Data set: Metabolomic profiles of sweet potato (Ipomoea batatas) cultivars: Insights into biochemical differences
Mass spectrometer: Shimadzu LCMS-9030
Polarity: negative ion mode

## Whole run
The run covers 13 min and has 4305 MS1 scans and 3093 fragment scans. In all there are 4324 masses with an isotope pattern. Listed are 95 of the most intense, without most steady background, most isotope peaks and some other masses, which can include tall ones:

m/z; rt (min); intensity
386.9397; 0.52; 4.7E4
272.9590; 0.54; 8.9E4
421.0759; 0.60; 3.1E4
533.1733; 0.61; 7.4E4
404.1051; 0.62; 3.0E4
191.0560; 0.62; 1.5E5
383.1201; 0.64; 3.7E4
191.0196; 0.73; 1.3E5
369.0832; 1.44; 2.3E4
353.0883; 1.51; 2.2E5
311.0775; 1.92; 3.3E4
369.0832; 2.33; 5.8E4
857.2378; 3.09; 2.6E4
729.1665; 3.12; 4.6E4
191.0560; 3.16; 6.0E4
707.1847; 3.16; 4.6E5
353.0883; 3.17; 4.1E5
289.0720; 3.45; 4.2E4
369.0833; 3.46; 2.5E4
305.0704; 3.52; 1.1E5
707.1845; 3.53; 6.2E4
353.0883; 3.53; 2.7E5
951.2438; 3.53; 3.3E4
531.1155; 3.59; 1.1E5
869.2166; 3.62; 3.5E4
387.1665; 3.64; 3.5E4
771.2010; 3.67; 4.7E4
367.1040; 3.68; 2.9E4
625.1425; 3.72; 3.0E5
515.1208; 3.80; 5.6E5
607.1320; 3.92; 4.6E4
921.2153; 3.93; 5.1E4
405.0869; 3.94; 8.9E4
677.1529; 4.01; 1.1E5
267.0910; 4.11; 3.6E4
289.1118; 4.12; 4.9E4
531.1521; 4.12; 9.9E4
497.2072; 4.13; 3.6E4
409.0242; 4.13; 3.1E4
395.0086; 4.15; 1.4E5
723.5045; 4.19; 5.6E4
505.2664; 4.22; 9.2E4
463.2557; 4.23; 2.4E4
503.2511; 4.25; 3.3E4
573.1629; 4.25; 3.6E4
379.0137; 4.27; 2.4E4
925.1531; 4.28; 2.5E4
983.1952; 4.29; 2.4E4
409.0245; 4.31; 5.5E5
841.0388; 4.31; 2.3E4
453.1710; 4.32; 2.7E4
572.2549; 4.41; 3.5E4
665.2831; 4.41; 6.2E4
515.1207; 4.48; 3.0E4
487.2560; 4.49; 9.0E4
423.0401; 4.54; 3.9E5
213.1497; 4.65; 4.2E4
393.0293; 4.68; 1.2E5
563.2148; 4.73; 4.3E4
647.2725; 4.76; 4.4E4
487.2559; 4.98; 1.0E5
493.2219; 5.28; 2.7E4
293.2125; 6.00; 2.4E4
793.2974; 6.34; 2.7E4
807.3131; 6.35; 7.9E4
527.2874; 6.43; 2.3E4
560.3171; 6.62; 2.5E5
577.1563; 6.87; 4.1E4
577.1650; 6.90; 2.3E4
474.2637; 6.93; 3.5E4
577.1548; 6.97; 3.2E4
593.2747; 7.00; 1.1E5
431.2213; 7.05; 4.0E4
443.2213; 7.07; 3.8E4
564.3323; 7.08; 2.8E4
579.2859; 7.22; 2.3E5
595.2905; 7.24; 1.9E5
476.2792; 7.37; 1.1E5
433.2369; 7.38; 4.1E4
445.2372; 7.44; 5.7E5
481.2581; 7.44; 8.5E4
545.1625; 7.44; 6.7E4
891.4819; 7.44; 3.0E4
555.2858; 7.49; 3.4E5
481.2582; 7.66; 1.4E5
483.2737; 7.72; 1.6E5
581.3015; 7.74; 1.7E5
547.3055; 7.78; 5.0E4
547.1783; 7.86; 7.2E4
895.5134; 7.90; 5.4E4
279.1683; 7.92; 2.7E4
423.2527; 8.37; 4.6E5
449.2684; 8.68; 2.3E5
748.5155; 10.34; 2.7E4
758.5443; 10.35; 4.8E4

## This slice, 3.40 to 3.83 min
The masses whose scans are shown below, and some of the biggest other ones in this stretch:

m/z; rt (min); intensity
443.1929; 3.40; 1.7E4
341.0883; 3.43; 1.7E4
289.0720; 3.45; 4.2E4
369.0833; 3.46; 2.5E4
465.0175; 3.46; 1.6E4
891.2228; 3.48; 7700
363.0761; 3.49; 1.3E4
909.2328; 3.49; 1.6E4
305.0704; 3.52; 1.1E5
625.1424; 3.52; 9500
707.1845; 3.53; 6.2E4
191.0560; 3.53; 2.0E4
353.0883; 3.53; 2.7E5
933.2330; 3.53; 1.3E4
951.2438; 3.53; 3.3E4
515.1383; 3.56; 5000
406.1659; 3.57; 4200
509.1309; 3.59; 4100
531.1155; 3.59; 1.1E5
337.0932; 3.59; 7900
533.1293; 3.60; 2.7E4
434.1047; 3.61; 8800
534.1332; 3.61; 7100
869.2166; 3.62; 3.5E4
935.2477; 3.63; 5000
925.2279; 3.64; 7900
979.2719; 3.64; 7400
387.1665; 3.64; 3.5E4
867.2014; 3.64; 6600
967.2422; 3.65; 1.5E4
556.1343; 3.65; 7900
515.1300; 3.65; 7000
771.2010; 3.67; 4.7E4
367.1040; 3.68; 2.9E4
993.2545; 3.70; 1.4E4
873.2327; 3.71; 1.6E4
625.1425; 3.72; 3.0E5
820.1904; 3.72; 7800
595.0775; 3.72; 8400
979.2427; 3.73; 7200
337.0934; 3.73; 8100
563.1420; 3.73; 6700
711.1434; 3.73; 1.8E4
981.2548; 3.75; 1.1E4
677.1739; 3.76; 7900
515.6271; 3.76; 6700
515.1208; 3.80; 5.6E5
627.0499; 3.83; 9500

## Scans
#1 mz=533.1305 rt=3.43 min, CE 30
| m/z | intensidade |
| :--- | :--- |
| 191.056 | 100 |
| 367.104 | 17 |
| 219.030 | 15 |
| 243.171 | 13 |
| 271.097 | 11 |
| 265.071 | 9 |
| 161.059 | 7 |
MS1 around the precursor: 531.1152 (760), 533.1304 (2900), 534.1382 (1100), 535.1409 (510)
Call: The ion is C25H25O13-. (p = 0.95).
Annotated peaks:
367.104 C17H19O9-
271.097 C16H15O4-
265.071 C13H13O6-
219.030 C11H7O5-
191.056 C7H11O6-

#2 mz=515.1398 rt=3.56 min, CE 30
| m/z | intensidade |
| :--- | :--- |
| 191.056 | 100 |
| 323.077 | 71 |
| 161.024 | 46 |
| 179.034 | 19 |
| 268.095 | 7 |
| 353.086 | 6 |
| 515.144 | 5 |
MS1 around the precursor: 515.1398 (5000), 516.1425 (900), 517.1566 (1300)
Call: Tentative composition C22H27O14-. This scan alone may not settle the call. (p = 0.78).
Annotated peaks:
515.144 precursor
353.086 C16H17O9-
323.077 C15H15O8-
191.056 C7H11O6-
179.034 C9H7O4-
161.024 C9H5O3-

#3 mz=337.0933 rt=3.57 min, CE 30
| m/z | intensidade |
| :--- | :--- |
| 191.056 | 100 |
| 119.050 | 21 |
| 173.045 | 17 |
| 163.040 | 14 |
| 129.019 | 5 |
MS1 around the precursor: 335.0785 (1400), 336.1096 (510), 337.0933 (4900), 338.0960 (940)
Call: Tentatively O=C(C=Cc1ccc(O)cc1)OC1CC(O)(C(=O)O)CC(O)C1O (C16H18O8, [M-H]-). (p = 0.58). Class: Organooxygen compounds.
Annotated peaks:
191.056 C7H11O6-
173.045 C7H9O5-
163.040 C9H7O3-
129.019 C5H5O4-
119.050 C8H7O-
Structure candidates for C16H18O8 [M-H]-, most likely first:
O=C(C=Cc1ccc(O)cc1)OC1CC(O)(C(=O)O)CC(O)C1O (58%)
O=C(C=Cc1ccc(O)cc1)OC1(C(=O)O)CC(O)C(O)C(O)C1 (8%)
4-P-Coumaroylquinic acid, O=C(C=Cc1ccc(O)cc1)OC1C(O)CC(O)(C(=O)O)CC1O (3%)
not listed (31%)

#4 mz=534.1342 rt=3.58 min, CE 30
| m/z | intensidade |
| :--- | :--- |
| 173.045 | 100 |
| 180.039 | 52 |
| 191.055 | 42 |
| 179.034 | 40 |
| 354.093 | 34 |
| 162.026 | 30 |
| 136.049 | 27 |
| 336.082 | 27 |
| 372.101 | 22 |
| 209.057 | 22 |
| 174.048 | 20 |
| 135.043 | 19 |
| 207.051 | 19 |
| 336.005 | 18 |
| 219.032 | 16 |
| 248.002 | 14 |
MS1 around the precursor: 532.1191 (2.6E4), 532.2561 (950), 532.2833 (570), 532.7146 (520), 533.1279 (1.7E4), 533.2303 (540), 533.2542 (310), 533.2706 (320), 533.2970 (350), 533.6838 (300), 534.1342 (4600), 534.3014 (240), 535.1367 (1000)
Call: The ion is C25H25O13-. What was isolated is the M+1 isotope of that ion.

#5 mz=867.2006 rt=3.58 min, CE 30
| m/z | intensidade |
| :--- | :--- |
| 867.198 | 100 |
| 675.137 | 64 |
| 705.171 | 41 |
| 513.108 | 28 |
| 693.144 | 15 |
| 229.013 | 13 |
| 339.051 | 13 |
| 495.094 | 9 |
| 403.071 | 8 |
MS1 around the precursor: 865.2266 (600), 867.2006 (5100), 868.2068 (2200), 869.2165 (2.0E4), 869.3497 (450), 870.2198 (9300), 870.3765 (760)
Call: Tentative composition C41H39O21-.

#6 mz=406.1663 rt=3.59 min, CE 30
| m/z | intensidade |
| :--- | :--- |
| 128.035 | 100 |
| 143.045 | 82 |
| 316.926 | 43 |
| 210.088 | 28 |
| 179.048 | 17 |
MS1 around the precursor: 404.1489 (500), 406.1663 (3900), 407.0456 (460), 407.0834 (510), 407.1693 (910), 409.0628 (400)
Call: Ion C16H28N3O7S-, likely [M-H]- of C16H29N3O7S; structure open. (p = 0.81). Class: Carboxylic acids and derivatives.
Annotated peaks:
210.088 C9H12N3O3-
128.035 C5H6NO3-
Structure candidates for C16H29N3O7S [M-H]-, most likely first:
CCCC(CCO)SCC(NC(=O)CCC(N)C(=O)O)C(=O)NCC(=O)O (12%)
NC(CCC(=O)NC(CSCCCCCCO)C(=O)NCC(=O)O)C(=O)O (in silico) (11%)
CCCCCC(O)SCC(NC(=O)CCC(N)C(=O)O)C(=O)NCC(=O)O (5%)
CC(O)CCCCSCC(NC(=O)CCC(N)C(=O)O)C(=O)NCC(=O)O (in silico) (3%)
not listed (69%)

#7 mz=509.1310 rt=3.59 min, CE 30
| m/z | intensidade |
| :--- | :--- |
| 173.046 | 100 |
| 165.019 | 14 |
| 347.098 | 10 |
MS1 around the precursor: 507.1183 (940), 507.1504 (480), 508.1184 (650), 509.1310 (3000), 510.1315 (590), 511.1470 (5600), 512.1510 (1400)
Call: The ion is C23H25O13-. (p = 0.97).
Annotated peaks:
347.098 C14H19O10-
173.046 C7H9O5-
165.019 C8H5O4-

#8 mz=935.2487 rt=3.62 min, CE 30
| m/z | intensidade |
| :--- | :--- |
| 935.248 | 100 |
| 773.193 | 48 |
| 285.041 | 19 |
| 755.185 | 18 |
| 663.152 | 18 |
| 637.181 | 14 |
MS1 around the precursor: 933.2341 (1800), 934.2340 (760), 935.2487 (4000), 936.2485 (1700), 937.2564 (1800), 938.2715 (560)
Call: Tentative composition C42H47O24-. (p = 0.88).
Annotated peaks:
935.248 precursor
773.193 C36H37O19-
755.185 C29H39O23-
637.181 C22H37O21-
285.041 C15H9O6-
Structure candidates for C42H48O24 [M-H]-, most likely first:
O=C(C=Cc1ccc(O)c(OC2OC(CO)C(O)C(O)C2O)c1)OCC1OC(OC2=Cc3c(cc(O)cc3OC3OC(CO)C(O)C(O)C3O)OC2c2ccc(O)c(O)c2)C(O)C(O)C1O (24%)
O=C(C=Cc1ccc(O)c(O)c1)OCC1OC(OC2=Cc3c(cc(O)cc3OC3OC(CO)C(O)C(O)C3O)OC2c2ccc(O)c(O)c2)C(OC2OC(CO)C(O)C(O)C2O)C(O)C1O (12%)
CC1OC(OCC2OC(OC3=Cc4c(cc(O)cc4OC4OC(CO)C(O)C(O)C4O)OC3c3cc(O)c(O)c(O)c3)C(O)C(O)C2O)C(O)C(O)C1OC(=O)C=Cc1ccc(O)c(O)c1 (10%)
O=C(C=Cc1ccc(O)c(O)c1)OCC1OC(Oc2cc(O)c3c(c2)OC(c2ccc(O)c(OC4OC(CO)C(O)C(O)C4O)c2)C(OC2OC(CO)C(O)C(O)C2O)=C3)C(O)C(O)C1O (8%)
O=C(C=Cc1ccc(O)cc1)OCC1OC(Oc2cc(O)cc3c2C=C(OC2OC(CO)C(O)C(O)C2O)C(c2cc(O)c(O)c(OC4OC(CO)C(O)C(O)C4O)c2)O3)C(O)C(O)C1O (7%)
not listed (39%)

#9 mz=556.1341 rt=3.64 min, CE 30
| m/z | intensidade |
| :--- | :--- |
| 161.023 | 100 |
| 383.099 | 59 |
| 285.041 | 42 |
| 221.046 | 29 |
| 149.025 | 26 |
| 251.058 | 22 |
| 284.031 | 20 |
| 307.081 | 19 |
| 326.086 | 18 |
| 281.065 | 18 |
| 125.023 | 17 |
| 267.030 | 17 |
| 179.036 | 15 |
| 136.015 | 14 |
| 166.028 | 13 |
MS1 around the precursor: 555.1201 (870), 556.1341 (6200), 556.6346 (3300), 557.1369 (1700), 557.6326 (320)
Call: Reads as multiply charged ion. Another ion of the same compound would help confirm this. (p = 0.90)

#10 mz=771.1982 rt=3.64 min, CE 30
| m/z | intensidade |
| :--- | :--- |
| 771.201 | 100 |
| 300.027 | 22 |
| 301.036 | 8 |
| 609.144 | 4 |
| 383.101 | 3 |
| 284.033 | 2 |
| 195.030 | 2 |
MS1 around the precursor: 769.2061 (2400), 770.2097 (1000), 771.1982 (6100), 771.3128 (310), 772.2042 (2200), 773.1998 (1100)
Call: Ion C33H39O21-, likely [M-H]- of C33H40O21; structure open. (p = 0.98). Class: Flavonoids.
Annotated peaks:
771.201 precursor
609.144 C27H29O16-
301.036 C15H9O7-
300.027 C15H8O7-•
195.030 C9H7O5-
Structure candidates for C33H40O21 [M-H]-, most likely first:
Peruvianoside III, CC1OC(OCC2OC(Oc3c(-c4ccc(O)c(O)c4)oc4cc(O)cc(O)c4c3=O)C(OC3OC(CO)C(O)C(O)C3O)C(O)C2O)C(O)C(O)C1O (21%)
not listed (79%)

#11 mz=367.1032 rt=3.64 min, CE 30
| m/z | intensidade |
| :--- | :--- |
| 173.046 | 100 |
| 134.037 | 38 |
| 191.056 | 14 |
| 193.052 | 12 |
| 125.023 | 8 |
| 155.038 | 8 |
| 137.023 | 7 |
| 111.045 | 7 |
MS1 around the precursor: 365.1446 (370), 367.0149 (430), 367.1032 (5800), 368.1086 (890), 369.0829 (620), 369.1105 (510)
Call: Likely 3-O-Feruloylquinic acid, COc1cc(C=CC(=O)OC2CC(O)(C(=O)O)CC(O)C2O)ccc1O (C17H20O9, [M-H]-). (p = 0.76). Class: Organooxygen compounds.
Annotated peaks:
191.056 C7H11O6- quinate
173.046 C7H9O5-
134.037 C8H6O2-•
111.045 C6H7O2-
Structure candidates for C17H20O9 [M-H]-, most likely first:
3-O-Feruloylquinic acid, COc1cc(C=CC(=O)OC2CC(O)(C(=O)O)CC(O)C2O)ccc1O (76%)
4-Feruloylquinic acid, COc1cc(C=CC(=O)OC2C(O)CC(O)(C(=O)O)CC2O)ccc1O (9%)
not listed (15%)

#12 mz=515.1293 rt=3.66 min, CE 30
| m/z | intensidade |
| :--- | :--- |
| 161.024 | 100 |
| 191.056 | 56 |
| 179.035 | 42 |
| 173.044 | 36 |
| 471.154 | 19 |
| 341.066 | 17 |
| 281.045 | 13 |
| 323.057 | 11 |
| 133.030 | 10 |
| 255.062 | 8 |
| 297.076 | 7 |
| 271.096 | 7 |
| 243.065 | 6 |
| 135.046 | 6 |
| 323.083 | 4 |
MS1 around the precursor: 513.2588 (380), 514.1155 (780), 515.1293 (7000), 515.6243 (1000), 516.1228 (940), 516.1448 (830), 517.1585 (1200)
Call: Ion C17H25F2N4O10S-; neutral C17H26F2N4O10S, RDBE 6; structure open.
Annotated peaks:
471.154 C16H25F2N4O10- (loss of CS)
191.056 C7H11O6-
135.046 C5H8FO3-

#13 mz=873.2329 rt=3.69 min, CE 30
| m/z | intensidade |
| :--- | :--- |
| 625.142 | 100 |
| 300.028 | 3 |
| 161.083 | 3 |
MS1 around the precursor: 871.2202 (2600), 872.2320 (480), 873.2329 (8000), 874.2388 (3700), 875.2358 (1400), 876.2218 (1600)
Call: Tentative composition C37H45O24-. (p = 0.60).
Annotated peaks:
625.142 C27H29O17-

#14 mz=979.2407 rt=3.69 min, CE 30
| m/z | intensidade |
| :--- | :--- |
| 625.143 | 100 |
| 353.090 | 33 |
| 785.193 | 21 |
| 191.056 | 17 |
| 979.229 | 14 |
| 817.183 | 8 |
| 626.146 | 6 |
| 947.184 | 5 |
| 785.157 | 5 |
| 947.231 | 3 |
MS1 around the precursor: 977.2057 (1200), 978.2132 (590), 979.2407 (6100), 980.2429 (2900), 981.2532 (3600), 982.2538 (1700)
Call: Tentative composition C43H47O26-. Another ion of the same compound would help confirm this. (p = 0.68).
Annotated peaks:
979.229 precursor
817.183 C37H37O21-
785.193 C37H37O19-
785.157 C36H33O20-
625.143 C20H33O22-
191.056 C7H11O6-

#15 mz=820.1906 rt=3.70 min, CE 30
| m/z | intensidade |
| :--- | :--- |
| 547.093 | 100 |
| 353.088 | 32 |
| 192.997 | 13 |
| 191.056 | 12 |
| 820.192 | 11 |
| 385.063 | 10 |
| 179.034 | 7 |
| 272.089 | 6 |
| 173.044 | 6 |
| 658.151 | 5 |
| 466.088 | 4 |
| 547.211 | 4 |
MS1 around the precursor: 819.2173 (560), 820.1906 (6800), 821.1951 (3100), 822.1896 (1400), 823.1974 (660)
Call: Tentative composition C35H38N3O18S-. (p = 0.61).
Annotated peaks:
820.192 precursor
547.093 C21H23O17-
385.063 C12H17O14-
272.089 C10H14N3O6-
192.997 C9H5O3S-
191.056 C7H11O6-
179.034 C9H7O4-

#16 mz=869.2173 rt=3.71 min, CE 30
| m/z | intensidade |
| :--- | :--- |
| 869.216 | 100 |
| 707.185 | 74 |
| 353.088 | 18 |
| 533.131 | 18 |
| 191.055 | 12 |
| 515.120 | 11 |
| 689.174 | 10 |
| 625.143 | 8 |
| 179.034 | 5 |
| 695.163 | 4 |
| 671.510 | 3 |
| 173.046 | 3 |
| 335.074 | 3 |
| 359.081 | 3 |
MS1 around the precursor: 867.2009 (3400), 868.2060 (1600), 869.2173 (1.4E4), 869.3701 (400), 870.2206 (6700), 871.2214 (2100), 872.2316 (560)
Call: Ion C41H41O21-, likely [M-H]- of C41H42O21; structure open.

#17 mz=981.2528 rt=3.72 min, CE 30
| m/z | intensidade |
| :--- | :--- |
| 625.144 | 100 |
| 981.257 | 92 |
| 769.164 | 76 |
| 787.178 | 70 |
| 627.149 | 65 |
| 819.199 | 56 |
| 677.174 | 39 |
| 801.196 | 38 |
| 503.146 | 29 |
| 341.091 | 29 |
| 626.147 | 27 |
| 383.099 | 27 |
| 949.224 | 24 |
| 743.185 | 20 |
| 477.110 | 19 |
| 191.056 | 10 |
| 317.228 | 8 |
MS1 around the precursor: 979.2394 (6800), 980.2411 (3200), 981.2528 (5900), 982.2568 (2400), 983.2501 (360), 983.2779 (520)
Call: Losses from the precursor: CH4O to 949.224, C6H10O5 to 819.199.

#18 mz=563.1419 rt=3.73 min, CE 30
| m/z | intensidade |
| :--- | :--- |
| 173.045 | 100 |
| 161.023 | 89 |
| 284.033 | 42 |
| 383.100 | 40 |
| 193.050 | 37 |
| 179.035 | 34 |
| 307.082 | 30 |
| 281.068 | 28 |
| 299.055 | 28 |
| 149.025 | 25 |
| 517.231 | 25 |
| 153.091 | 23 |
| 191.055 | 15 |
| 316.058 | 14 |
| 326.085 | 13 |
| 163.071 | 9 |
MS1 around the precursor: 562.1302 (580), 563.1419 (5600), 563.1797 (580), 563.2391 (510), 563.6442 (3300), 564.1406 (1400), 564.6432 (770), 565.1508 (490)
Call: Reads as multiply charged ion. Another ion of the same compound would help confirm this. (p = 0.90)

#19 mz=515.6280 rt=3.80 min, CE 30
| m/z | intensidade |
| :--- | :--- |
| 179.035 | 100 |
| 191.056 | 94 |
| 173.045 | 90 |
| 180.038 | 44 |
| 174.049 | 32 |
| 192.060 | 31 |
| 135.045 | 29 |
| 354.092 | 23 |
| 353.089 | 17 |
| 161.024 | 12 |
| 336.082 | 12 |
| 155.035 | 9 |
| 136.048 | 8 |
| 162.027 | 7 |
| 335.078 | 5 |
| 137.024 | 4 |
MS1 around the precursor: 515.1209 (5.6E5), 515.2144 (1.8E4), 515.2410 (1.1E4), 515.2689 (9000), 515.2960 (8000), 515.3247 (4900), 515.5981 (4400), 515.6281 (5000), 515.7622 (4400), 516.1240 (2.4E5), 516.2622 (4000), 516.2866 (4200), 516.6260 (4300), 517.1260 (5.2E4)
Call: Fragments with one fitting formula: 173.045 C7H9O5-, 155.035 C7H7O4-. The spectrum may be mixed.

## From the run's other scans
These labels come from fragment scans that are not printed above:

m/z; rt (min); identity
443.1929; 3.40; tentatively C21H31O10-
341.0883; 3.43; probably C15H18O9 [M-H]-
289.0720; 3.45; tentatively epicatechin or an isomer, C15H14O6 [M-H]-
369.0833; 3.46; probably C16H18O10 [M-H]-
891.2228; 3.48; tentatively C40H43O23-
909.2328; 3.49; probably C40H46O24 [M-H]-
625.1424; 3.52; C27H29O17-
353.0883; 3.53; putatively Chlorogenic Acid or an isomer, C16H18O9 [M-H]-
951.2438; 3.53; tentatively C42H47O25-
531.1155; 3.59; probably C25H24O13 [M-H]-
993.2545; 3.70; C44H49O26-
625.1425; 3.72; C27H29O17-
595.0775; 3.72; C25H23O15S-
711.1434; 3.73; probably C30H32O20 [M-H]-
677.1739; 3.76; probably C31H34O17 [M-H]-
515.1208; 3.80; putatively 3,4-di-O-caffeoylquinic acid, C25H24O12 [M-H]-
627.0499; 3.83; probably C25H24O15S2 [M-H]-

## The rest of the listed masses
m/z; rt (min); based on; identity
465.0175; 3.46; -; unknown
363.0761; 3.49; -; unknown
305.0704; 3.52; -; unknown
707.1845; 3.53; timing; probably [2M-H]- of the molecule that gives 353.0883 (putatively Chlorogenic Acid or an isomer)
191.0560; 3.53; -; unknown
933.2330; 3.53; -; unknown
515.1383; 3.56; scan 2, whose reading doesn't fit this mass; unknown
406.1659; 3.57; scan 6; probably C16H29N3O7S [M-H]-
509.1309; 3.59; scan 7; C23H25O13-
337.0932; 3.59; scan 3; tentatively O=C(C=Cc1ccc(O)cc1)OC1CC(O)(C(=O)O)CC(O)C1O, C16H18O8 [M-H]-
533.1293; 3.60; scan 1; C25H25O13-
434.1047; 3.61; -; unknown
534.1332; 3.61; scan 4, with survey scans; probably an isotope peak of 533.1293
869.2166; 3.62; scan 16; probably C41H42O21 [M-H]-
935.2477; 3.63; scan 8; tentatively C42H47O24-
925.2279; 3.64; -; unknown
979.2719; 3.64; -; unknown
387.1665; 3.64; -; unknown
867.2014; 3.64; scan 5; tentatively C41H39O21-
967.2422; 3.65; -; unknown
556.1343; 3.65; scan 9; probably a multiply charged ion
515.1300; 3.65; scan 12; C17H25F2N4O10S-
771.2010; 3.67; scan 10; probably C33H40O21 [M-H]-
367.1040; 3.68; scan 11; likely 3-O-Feruloylquinic acid, C17H20O9 [M-H]-
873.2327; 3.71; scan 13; tentatively C37H45O24-
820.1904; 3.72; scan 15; tentatively C35H38N3O18S-
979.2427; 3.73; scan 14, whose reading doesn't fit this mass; unknown
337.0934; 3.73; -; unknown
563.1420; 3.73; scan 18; probably a multiply charged ion
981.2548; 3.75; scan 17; unknown
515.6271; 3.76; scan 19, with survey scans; probably an isotope peak of 515.2963

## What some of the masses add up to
- At 3.53 min, 2 masses probably come from one molecule, putatively Chlorogenic Acid or an isomer (C16H18O9): 353.0883 [M-H]- and 707.1845 [2M-H]-.